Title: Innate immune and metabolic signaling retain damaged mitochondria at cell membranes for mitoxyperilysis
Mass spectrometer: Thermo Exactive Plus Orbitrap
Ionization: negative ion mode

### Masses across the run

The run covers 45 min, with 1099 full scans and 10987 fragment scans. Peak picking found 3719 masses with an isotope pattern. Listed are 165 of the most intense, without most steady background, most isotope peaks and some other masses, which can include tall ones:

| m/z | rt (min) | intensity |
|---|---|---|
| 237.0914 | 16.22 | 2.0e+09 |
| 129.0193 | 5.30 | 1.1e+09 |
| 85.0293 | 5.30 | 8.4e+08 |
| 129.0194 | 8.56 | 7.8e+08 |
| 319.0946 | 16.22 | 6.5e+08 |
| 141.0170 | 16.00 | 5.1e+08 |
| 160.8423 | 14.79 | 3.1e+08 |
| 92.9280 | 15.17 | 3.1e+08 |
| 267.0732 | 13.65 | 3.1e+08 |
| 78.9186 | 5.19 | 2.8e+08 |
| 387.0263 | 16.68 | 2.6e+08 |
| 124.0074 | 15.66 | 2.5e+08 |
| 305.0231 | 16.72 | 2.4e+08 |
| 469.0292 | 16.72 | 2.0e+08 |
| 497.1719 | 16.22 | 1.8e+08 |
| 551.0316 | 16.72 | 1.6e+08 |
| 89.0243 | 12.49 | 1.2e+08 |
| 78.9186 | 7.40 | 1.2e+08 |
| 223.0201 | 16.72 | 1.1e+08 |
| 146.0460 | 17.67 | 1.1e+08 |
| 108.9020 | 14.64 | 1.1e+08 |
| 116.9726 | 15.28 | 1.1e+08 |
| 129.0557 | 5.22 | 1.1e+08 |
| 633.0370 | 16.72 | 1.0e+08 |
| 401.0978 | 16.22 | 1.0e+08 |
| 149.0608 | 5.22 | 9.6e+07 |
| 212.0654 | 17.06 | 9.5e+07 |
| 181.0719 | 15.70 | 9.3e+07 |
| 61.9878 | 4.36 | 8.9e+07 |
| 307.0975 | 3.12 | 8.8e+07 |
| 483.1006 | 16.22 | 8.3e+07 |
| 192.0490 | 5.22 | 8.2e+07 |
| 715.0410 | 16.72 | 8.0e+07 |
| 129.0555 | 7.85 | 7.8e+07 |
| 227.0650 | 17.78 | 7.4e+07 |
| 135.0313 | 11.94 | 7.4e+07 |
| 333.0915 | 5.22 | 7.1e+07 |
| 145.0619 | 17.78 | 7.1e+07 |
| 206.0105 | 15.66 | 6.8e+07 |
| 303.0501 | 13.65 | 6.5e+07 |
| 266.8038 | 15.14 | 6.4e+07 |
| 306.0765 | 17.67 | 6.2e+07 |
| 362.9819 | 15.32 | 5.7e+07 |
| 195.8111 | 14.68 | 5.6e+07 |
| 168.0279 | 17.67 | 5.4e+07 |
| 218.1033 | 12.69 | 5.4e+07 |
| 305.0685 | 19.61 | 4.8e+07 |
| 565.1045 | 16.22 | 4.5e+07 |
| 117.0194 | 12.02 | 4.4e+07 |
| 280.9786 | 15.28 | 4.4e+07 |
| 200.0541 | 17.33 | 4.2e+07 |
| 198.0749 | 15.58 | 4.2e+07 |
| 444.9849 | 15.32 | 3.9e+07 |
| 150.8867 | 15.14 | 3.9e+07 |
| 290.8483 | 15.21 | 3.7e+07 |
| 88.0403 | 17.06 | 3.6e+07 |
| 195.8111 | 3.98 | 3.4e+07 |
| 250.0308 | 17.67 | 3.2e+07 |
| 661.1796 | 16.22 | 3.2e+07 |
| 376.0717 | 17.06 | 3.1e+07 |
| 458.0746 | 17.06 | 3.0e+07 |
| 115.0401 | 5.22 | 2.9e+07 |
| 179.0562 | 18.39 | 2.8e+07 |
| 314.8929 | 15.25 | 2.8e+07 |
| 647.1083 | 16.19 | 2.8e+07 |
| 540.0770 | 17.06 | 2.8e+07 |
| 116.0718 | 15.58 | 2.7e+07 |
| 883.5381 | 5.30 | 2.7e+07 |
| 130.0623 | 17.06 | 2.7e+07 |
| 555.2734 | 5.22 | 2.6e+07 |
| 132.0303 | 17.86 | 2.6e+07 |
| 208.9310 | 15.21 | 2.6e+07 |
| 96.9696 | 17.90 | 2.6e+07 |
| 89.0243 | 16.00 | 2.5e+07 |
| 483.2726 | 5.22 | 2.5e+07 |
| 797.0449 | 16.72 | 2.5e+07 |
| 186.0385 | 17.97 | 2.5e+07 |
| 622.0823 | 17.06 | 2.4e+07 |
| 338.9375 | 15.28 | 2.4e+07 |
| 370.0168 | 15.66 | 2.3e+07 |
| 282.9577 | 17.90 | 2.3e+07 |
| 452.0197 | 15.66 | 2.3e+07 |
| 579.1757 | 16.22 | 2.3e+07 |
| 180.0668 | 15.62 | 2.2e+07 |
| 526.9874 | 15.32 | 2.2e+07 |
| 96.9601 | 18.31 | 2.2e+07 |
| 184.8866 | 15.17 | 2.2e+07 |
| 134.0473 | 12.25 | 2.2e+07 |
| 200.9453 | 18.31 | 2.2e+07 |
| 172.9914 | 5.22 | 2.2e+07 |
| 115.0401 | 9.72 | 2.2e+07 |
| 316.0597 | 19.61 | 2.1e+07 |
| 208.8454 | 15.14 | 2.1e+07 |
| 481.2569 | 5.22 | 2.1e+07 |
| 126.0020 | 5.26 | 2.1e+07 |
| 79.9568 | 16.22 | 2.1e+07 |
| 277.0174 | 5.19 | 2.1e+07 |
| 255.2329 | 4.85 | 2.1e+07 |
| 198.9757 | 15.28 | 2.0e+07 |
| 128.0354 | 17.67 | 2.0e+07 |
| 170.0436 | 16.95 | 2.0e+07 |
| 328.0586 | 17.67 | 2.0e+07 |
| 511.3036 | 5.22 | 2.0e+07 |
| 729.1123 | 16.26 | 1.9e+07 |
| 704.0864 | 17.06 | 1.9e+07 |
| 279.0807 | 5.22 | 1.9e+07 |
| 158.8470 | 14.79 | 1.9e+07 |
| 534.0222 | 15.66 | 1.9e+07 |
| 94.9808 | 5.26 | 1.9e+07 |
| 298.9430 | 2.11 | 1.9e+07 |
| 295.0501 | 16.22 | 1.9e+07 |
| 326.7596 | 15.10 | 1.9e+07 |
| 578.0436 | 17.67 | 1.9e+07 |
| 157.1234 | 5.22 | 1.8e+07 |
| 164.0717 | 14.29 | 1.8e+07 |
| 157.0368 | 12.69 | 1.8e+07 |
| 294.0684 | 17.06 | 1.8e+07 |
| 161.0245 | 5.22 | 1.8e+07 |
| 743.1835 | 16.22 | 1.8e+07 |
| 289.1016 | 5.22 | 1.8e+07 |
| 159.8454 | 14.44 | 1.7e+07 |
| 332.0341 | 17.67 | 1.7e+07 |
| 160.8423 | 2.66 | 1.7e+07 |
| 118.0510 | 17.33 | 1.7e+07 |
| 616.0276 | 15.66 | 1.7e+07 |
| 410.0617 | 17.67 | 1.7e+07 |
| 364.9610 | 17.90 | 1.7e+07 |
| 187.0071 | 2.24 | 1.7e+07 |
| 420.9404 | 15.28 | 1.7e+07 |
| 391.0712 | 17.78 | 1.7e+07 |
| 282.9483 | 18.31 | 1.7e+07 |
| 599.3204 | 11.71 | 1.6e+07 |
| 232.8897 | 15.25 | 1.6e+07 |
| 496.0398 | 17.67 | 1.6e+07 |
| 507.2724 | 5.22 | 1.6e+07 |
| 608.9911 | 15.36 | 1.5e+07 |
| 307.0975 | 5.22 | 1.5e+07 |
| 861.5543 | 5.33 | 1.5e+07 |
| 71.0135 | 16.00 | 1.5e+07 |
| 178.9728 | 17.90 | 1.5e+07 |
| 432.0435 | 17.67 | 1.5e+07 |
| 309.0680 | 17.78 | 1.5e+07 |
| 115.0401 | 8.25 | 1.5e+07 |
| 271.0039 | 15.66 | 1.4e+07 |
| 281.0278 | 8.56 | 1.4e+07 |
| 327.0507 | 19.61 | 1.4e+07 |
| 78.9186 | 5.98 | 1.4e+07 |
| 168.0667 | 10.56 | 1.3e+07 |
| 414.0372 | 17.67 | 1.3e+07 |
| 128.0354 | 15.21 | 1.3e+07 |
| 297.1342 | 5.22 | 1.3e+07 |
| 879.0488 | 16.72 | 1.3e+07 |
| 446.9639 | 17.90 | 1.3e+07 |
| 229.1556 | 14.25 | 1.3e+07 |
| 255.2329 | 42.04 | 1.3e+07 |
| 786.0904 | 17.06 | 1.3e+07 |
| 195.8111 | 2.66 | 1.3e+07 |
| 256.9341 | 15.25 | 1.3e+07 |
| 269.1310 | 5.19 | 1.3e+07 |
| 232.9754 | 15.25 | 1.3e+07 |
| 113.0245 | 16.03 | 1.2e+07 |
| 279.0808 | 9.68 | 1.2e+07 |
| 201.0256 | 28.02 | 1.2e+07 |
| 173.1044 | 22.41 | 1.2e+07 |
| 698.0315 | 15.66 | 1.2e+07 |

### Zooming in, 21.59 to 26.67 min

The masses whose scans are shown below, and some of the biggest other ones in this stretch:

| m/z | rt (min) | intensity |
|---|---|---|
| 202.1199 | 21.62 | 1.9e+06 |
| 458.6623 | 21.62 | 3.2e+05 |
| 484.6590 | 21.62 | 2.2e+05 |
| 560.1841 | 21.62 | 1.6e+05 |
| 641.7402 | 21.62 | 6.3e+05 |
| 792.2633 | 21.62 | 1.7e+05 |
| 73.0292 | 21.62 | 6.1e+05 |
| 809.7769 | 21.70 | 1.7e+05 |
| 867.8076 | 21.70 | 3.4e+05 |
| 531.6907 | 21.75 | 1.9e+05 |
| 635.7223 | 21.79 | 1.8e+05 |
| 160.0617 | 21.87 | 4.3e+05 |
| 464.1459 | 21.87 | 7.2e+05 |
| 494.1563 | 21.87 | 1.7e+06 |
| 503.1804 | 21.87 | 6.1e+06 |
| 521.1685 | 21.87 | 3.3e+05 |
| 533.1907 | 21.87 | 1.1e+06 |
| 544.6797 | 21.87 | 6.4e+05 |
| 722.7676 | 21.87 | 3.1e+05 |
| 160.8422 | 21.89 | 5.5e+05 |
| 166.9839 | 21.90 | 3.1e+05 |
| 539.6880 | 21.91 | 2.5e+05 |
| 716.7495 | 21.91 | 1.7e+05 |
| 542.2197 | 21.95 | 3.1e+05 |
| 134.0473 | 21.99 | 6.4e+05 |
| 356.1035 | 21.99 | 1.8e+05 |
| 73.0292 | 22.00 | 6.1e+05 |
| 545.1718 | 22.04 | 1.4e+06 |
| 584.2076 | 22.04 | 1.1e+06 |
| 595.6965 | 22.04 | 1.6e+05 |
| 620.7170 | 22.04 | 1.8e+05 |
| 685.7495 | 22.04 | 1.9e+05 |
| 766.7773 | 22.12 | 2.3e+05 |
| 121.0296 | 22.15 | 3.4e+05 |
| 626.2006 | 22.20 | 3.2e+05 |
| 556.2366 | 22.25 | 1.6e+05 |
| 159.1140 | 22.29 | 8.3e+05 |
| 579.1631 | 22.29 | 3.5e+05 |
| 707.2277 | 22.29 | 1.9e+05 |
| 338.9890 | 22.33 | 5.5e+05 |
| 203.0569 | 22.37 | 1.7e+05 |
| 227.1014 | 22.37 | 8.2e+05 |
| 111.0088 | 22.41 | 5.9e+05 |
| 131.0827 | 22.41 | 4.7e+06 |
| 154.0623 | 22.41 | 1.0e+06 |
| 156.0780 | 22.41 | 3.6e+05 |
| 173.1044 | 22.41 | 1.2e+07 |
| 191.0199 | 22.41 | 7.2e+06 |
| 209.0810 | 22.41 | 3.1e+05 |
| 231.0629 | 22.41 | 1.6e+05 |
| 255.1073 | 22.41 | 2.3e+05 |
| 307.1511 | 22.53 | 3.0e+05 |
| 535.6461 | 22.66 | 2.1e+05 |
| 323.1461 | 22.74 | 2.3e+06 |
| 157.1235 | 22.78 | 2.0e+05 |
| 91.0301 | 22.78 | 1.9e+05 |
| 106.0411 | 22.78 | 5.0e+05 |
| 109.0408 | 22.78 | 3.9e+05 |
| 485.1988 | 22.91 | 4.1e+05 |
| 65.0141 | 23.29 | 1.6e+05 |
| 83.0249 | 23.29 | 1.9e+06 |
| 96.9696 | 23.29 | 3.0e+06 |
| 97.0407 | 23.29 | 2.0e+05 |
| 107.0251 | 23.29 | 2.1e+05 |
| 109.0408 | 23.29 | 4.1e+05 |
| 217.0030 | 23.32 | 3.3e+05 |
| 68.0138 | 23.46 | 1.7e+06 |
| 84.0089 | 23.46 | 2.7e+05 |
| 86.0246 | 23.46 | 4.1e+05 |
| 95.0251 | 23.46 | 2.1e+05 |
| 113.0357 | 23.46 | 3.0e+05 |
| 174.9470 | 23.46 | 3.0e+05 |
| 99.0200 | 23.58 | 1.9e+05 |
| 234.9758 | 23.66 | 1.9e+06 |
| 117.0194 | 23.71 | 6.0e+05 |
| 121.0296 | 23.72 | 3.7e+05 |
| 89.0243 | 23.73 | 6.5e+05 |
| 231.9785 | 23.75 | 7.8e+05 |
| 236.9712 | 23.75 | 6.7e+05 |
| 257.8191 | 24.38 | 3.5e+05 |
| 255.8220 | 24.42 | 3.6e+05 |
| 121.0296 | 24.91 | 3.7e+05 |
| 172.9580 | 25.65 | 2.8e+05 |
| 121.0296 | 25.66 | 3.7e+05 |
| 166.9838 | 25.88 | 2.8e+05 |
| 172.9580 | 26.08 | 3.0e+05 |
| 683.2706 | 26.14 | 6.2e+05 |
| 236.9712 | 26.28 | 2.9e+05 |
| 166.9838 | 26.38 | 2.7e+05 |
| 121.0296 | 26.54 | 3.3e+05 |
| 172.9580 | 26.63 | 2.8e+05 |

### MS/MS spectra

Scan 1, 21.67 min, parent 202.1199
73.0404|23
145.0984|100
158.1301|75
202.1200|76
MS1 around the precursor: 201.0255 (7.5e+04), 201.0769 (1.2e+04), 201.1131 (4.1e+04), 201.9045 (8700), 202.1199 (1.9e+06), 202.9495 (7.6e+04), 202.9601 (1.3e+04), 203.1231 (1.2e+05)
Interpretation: Likely GK dipeptide, NCCCCC(NC(=O)CN)C(=O)O or a close isomer (C8H17N3O3, [M-H]-). Likely class: Carboxylic acids and derivatives.
Annotated peaks: 73.0404 C2H5N2O- | 145.0984 C6H13N2O2- | 158.1301 C7H16N3O- | 202.1200 C8H16N3O3- (precursor)

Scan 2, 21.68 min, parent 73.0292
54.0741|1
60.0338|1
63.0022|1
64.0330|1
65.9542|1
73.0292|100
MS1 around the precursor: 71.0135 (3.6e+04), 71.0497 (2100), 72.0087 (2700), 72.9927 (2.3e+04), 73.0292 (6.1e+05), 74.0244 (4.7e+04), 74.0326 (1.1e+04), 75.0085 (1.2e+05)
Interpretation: Composition C3H5O2-; not identified further. Possibly formed in the source.

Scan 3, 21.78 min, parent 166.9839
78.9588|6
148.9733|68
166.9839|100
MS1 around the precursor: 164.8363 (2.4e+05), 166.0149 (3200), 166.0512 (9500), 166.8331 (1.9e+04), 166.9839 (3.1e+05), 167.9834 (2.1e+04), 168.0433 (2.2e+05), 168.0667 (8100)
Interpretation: Reads as iron adduct ion (FeC3H11O2S-). A better scan would help confirm this.

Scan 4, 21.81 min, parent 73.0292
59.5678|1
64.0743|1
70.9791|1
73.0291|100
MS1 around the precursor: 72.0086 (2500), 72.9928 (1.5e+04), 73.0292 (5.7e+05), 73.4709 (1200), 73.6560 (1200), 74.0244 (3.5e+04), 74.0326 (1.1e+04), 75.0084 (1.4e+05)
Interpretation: Composition C3H5O2-; not identified further. Possibly formed in the source.

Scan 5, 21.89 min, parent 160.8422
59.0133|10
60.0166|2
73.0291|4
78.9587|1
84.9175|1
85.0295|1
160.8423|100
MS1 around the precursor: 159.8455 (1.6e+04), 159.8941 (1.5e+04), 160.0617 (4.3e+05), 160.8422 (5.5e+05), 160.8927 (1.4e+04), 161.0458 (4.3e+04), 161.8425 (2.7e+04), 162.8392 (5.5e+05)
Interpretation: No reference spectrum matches. No formula scored well.

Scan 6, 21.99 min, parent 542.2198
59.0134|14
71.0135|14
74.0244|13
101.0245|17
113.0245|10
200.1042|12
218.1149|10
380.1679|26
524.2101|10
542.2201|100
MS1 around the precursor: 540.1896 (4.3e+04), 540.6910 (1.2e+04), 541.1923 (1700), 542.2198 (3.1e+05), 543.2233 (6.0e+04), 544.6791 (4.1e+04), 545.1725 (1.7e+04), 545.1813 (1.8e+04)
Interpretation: C20H36N3O14-; most likely C20H37N3O14 as [M-H]-. No structure assigned.
Annotated peaks: 59.0134 C2H3O2- | 71.0135 C3H3O2- | 74.0244 C2H4NO2- | 101.0245 C4H5O3- | 113.0245 C5H5O3- | 200.1042 C8H14N3O3- | 218.1149 C8H16N3O4- | 380.1679 C14H26N3O9- | 524.2101 C20H34N3O13- | 542.2201 C20H36N3O14- (precursor)

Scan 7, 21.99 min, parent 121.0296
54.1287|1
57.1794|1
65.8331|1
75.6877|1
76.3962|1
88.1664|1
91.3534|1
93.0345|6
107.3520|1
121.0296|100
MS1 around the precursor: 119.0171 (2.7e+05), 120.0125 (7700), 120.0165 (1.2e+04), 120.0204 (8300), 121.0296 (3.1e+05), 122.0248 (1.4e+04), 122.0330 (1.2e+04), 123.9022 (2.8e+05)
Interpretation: Composition C7H5O2-; not identified further. A better scan would help confirm this.

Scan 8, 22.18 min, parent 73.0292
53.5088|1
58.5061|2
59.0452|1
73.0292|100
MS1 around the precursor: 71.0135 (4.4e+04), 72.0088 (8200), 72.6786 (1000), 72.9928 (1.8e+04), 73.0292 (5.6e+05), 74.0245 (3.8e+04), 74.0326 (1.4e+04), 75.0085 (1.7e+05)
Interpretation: Composition C3H5O2-; not identified further. Possibly formed in the source.

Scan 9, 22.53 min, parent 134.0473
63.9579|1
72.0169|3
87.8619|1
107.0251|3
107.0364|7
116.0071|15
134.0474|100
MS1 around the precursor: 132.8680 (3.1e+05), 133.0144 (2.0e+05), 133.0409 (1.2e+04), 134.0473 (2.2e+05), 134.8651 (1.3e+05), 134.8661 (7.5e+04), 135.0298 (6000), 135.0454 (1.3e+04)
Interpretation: Composition C5H4N5-; not identified further.

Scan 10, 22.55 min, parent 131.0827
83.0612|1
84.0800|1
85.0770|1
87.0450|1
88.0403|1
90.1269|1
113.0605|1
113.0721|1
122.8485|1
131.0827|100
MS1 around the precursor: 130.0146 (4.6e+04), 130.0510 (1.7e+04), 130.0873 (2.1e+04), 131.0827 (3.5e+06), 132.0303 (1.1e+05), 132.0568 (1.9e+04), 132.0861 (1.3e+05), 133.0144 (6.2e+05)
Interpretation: Composition C5H11N2O2-; not identified further. A better scan would help confirm this.
Annotated peaks: 83.0612 C4H7N2- | 85.0770 C4H9N2- | 87.0450 C4H7O2- | 88.0403 C3H6NO2- | 113.0721 C5H9N2O- | 131.0827 C5H11N2O2- (precursor)

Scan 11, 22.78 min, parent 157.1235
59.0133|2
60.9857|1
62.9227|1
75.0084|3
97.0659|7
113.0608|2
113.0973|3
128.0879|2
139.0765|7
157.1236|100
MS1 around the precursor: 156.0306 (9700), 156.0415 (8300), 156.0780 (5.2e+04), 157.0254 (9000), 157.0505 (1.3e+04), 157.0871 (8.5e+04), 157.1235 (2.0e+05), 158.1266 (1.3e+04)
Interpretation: Ion formula probably C9H17O2-. This spectrum alone may not be enough to confirm it.

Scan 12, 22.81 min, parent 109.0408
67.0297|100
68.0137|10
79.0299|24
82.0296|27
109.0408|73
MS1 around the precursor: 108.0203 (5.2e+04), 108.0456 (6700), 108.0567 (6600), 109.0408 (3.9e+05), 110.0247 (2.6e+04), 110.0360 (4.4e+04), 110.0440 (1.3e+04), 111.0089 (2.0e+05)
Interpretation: C5H5N2O-; most likely C5H6N2O as [M-H]-. No structure assigned. A better scan would help confirm this.
Annotated peaks: 67.0297 C3H3N2- | 68.0137 C3H2NO- | 79.0299 C4H3N2- | 82.0296 C4H4NO- | 109.0408 C5H5N2O- (precursor)
Chance of each structure for C5H6N2O [M-H]-: N-[(Z)-2-cyanoethenyl]acetamide, CC(=O)NC=CC#N: 0.45 | N-(1-cyanoethenyl)acetamide, C=C(C#N)NC(C)=O: 0.11 | 1-Acetylimidazole, CC(=O)n1ccnc1: 0.03 | other: 0.41

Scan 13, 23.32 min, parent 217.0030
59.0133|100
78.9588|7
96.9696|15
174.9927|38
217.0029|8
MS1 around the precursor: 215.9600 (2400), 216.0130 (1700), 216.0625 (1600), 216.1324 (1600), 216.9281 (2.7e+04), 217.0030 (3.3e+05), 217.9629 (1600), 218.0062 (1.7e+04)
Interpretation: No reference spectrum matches. Formula candidates: C4H11O6P2- 0.52. Top candidate: [M-H]- of C4H12O6P2. Assuming C4H11O6P2-: assigned product ions: 174.9927 C2H9O5P2-, 78.9588 O3P-, 59.0133 C2H3O2-. Neutral losses: C2H2O to 174.9927.

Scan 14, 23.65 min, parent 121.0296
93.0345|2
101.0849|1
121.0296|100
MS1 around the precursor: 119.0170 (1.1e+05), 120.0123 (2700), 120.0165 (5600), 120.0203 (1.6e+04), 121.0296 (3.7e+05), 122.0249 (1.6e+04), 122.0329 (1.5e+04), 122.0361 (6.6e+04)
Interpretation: Composition C7H5O2-; not identified further. A better scan would help confirm this.
Annotated peaks: 93.0345 C6H5O- | 121.0296 C7H5O2- (precursor)

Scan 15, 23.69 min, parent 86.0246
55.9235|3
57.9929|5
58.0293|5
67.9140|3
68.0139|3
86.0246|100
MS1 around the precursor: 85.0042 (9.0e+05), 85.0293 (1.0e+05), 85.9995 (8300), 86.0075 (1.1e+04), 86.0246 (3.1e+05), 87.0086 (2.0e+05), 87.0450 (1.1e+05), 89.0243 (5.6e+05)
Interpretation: C3H4NO2-; most likely C3H5NO2 as [M-H]-. No structure assigned.
Annotated peaks: 57.9929 CNO2- | 58.0293 C2H4NO- | 68.0139 C3H2NO- | 86.0246 C3H4NO2- (precursor)
Chance of each structure for C3H5NO2 [M-H]-: Dehydroalanine, C=C(N)C(=O)O: 0.41 | Pyruvamide, CC(=O)C(N)=O: 0.05 | other: 0.54

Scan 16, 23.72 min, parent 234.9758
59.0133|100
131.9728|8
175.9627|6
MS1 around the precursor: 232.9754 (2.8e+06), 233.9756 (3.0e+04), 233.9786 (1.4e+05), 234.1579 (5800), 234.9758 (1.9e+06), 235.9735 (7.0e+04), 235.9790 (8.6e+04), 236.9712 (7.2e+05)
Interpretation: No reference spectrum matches. Formula candidates: C6H4ClN2O6- 0.26. Low-mass fragments fit 59.0133 C2H3O2-.

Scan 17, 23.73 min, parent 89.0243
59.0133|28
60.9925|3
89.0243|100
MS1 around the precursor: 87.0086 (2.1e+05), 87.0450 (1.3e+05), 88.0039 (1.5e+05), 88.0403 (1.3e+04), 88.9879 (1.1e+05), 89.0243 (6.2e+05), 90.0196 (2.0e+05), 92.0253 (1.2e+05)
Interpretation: C3H5O3-; most likely C3H6O3 as [M-H]-. No structure assigned. A better scan would help confirm this.
Annotated peaks: 59.0133 C2H3O2- | 60.9925 CHO3- | 89.0243 C3H5O3- (precursor)
Chance of each structure for C3H6O3 [M-H]-: 3-hydroxypropionic acid, O=C(O)CCO: 0.29 | Methoxyacetic acid, COCC(=O)O: 0.14 | prop-1-ene-1,2,3-triol, OC=C(O)CO: 0.04 | other: 0.53

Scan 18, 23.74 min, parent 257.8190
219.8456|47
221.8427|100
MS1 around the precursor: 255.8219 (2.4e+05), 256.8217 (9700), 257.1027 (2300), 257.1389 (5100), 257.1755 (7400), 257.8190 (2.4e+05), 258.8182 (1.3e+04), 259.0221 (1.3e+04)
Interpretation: Likely inorganic or metal-containing ion.

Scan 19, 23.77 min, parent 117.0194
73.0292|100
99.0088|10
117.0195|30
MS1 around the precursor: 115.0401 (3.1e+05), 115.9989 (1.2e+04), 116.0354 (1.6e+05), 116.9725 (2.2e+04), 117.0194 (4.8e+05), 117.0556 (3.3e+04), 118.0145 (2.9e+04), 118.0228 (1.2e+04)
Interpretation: [M-H]- of C4H6O4, probably Succinic acid, O=C(O)CCC(=O)O.
Annotated peaks: 73.0292 C3H5O2- | 99.0088 C4H3O3- | 117.0195 C4H5O4- (precursor)
Chance of each structure for C4H6O4 [M-H]-: Succinic acid, O=C(O)CCC(=O)O: 0.78 | other: 0.22

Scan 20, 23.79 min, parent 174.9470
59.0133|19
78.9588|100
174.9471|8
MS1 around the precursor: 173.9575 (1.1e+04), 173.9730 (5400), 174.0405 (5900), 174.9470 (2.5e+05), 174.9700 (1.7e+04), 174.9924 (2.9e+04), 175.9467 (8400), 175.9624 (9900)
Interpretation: Likely inorganic or metal-containing ion.

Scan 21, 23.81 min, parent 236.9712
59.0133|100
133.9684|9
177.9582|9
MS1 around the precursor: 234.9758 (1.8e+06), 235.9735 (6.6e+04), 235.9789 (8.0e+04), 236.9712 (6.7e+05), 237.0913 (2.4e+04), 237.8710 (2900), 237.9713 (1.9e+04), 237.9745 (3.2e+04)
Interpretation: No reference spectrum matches. Formula candidates: C6H5O8S- 0.49. Low-mass fragments fit 59.0133 C2H3O2-.

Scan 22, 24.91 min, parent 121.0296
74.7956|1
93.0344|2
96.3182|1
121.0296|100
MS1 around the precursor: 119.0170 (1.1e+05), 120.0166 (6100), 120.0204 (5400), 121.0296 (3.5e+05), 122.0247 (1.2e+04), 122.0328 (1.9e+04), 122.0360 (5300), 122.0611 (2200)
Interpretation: Composition C7H5O2-; not identified further. A better scan would help confirm this.
Annotated peaks: 93.0344 C6H5O- | 121.0296 C7H5O2- (precursor)

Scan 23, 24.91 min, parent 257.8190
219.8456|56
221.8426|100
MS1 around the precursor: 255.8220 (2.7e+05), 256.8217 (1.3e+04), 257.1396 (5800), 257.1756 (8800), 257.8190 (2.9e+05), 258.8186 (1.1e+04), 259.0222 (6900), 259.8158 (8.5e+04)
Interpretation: Likely inorganic or metal-containing ion.

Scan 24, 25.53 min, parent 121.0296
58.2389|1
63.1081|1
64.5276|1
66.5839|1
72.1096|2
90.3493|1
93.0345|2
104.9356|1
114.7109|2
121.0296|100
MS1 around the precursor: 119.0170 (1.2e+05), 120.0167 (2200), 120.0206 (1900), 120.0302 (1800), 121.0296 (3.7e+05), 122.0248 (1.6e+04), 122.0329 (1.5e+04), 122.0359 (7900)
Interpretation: Composition C7H5O2-; not identified further. A better scan would help confirm this.

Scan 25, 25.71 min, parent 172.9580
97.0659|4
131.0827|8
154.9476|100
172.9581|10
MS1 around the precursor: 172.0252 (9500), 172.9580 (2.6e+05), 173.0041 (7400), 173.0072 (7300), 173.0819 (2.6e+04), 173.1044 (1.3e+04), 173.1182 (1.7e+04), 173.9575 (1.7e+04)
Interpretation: Likely inorganic or metal-containing ion.

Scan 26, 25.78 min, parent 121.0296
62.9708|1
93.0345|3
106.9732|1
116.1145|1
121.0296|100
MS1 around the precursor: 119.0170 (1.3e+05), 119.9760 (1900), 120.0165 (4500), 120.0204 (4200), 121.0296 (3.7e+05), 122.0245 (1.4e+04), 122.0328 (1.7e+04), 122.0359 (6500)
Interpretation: Composition C7H5O2-; not identified further.

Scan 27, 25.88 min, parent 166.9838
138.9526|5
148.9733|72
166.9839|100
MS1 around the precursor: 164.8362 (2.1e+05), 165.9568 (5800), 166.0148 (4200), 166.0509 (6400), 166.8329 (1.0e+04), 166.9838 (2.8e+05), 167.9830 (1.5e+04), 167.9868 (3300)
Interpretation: Reads as iron adduct ion (FeC3H11O2S-). A better scan would help confirm this.

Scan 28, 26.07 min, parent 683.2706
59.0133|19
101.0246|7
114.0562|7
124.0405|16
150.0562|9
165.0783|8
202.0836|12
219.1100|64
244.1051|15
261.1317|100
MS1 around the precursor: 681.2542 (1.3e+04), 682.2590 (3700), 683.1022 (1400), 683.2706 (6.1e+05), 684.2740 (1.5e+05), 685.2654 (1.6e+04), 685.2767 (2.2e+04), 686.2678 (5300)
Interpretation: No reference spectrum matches. No formula scored well. Low-mass fragments fit 124.0405 C6H6NO2-, 114.0562 C5H8NO2-, 101.0246 C4H5O3-, 59.0133 C2H3O2-.

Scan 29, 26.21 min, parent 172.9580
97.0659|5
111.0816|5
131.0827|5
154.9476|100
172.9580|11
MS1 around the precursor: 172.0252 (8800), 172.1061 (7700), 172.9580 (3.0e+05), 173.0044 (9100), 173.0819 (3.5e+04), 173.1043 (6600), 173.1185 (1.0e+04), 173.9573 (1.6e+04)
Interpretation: Likely inorganic or metal-containing ion.

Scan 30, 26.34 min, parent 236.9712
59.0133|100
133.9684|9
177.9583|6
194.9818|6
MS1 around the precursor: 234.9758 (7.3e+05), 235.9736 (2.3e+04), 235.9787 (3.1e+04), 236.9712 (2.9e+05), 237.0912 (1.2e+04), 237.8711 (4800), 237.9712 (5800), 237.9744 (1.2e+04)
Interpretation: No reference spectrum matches. Formula candidates: C6H5O8S- 0.44. Low-mass fragments fit 59.0133 C2H3O2-.

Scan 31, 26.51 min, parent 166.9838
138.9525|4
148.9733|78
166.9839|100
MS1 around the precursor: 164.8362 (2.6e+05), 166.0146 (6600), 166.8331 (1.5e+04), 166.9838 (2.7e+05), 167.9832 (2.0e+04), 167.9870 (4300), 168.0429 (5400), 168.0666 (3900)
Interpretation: Reads as iron adduct ion (FeC3H11O2S-).

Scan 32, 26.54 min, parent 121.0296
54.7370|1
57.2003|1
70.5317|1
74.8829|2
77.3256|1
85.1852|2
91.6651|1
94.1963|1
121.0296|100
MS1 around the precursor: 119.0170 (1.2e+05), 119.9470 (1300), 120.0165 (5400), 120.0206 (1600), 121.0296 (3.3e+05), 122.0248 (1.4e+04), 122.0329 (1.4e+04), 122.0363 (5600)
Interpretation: Composition C7H5O2-; not identified further. A better scan would help confirm this.

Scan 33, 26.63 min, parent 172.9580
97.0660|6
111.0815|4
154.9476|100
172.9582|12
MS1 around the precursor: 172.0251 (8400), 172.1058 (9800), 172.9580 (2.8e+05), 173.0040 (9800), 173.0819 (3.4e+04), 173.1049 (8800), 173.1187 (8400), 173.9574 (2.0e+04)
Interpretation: Likely inorganic or metal-containing ion.

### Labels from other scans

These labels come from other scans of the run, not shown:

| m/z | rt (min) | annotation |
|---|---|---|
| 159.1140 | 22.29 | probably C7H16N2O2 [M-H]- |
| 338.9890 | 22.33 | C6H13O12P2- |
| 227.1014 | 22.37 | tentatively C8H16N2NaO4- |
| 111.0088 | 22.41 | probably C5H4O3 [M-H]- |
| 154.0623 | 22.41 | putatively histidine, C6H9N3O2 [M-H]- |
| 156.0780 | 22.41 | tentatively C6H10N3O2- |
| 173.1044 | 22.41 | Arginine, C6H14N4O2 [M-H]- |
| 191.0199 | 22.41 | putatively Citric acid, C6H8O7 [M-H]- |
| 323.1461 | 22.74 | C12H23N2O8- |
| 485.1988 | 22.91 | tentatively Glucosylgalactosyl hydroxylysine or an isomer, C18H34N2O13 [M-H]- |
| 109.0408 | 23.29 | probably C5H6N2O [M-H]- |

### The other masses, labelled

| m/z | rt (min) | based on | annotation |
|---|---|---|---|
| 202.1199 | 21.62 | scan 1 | likely GK dipeptide or an isomer, C8H17N3O3 [M-H]- |
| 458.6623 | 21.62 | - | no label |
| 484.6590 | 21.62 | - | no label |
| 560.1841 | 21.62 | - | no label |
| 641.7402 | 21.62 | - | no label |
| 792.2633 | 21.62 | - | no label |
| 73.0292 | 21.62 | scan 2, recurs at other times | probably C3H5O2- (perhaps background, or a peak's tail) |
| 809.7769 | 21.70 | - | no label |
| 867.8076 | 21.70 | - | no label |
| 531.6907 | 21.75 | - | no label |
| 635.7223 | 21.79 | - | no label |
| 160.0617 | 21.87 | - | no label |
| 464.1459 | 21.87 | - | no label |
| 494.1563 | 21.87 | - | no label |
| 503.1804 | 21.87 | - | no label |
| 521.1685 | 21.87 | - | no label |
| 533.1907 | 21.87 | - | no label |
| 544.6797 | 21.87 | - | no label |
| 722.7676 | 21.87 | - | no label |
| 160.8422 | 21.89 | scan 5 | no label |
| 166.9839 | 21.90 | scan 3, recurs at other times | probably an iron adduct ion (perhaps background, or a peak's tail) |
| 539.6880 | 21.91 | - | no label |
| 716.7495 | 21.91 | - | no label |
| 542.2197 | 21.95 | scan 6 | probably C20H37N3O14 [M-H]- |
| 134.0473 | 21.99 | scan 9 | probably C5H4N5- |
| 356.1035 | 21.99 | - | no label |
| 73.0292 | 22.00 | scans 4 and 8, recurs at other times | probably C3H5O2- (perhaps background, or a peak's tail) |
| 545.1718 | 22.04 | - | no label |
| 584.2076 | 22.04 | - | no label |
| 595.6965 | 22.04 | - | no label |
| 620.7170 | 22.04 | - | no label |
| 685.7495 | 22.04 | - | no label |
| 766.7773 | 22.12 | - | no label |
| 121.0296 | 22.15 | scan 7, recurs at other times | probably C7H5O2- (perhaps background, or a peak's tail) |
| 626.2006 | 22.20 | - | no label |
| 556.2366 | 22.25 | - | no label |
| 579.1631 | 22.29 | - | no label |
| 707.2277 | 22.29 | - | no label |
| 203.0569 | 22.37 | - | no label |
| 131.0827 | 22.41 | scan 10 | probably C5H11N2O2- |
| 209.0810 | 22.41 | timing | probably [M+Cl]- of the molecule that gives 173.1044 (Arginine) |
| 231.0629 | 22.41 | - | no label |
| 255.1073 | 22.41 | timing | probably [M-H+CH3COONa]- of the molecule that gives 173.1044 (Arginine) |
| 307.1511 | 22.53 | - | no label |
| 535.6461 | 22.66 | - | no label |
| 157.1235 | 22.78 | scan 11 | tentatively C9H17O2- |
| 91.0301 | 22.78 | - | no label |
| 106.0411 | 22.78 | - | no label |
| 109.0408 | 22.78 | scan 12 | probably C5H6N2O [M-H]- |
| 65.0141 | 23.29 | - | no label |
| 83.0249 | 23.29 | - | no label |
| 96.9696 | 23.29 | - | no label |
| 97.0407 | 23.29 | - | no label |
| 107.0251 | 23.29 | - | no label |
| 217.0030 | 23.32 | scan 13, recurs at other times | no label (perhaps background, or a peak's tail) |
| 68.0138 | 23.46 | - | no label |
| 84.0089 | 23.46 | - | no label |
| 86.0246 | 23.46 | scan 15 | probably C3H5NO2 [M-H]- |
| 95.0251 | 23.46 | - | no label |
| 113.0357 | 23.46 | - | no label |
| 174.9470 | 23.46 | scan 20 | probably an inorganic or metal-containing ion |
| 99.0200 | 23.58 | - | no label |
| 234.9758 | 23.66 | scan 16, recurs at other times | no label (perhaps background, or a peak's tail) |
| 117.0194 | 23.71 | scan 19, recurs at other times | likely Succinic acid, C4H6O4 [M-H]- (perhaps background, or a peak's tail) |
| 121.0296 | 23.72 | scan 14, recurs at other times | probably C7H5O2- (perhaps background, or a peak's tail) |
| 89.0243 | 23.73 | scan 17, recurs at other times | probably C3H6O3 [M-H]- (perhaps background, or a peak's tail) |
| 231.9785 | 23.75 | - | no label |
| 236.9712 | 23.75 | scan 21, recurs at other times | no label (perhaps background, or a peak's tail) |
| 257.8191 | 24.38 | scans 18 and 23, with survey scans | probably an isotope peak of 255.8220 |
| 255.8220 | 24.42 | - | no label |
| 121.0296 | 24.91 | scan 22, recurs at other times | probably C7H5O2- (perhaps background, or a peak's tail) |
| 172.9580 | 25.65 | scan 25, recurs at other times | probably an inorganic or metal-containing ion (perhaps background, or a peak's tail) |
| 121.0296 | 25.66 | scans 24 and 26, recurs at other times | probably C7H5O2- (perhaps background, or a peak's tail) |
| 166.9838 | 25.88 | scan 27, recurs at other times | probably an iron adduct ion (perhaps background, or a peak's tail) |
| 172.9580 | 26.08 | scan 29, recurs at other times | probably an inorganic or metal-containing ion (perhaps background, or a peak's tail) |
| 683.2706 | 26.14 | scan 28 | no label |
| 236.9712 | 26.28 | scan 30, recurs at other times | no label (perhaps background, or a peak's tail) |
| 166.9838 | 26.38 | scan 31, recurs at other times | probably an iron adduct ion (perhaps background, or a peak's tail) |
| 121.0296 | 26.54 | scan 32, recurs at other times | probably C7H5O2- (perhaps background, or a peak's tail) |
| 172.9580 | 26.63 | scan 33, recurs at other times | probably an inorganic or metal-containing ion (perhaps background, or a peak's tail) |

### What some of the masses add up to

- At 22.41 min, 3 masses probably come from one molecule, Arginine (C6H14N4O2): 173.1044 [M-H]-, 209.0810 [M+Cl]- and 255.1073 [M-H+CH3COONa]-.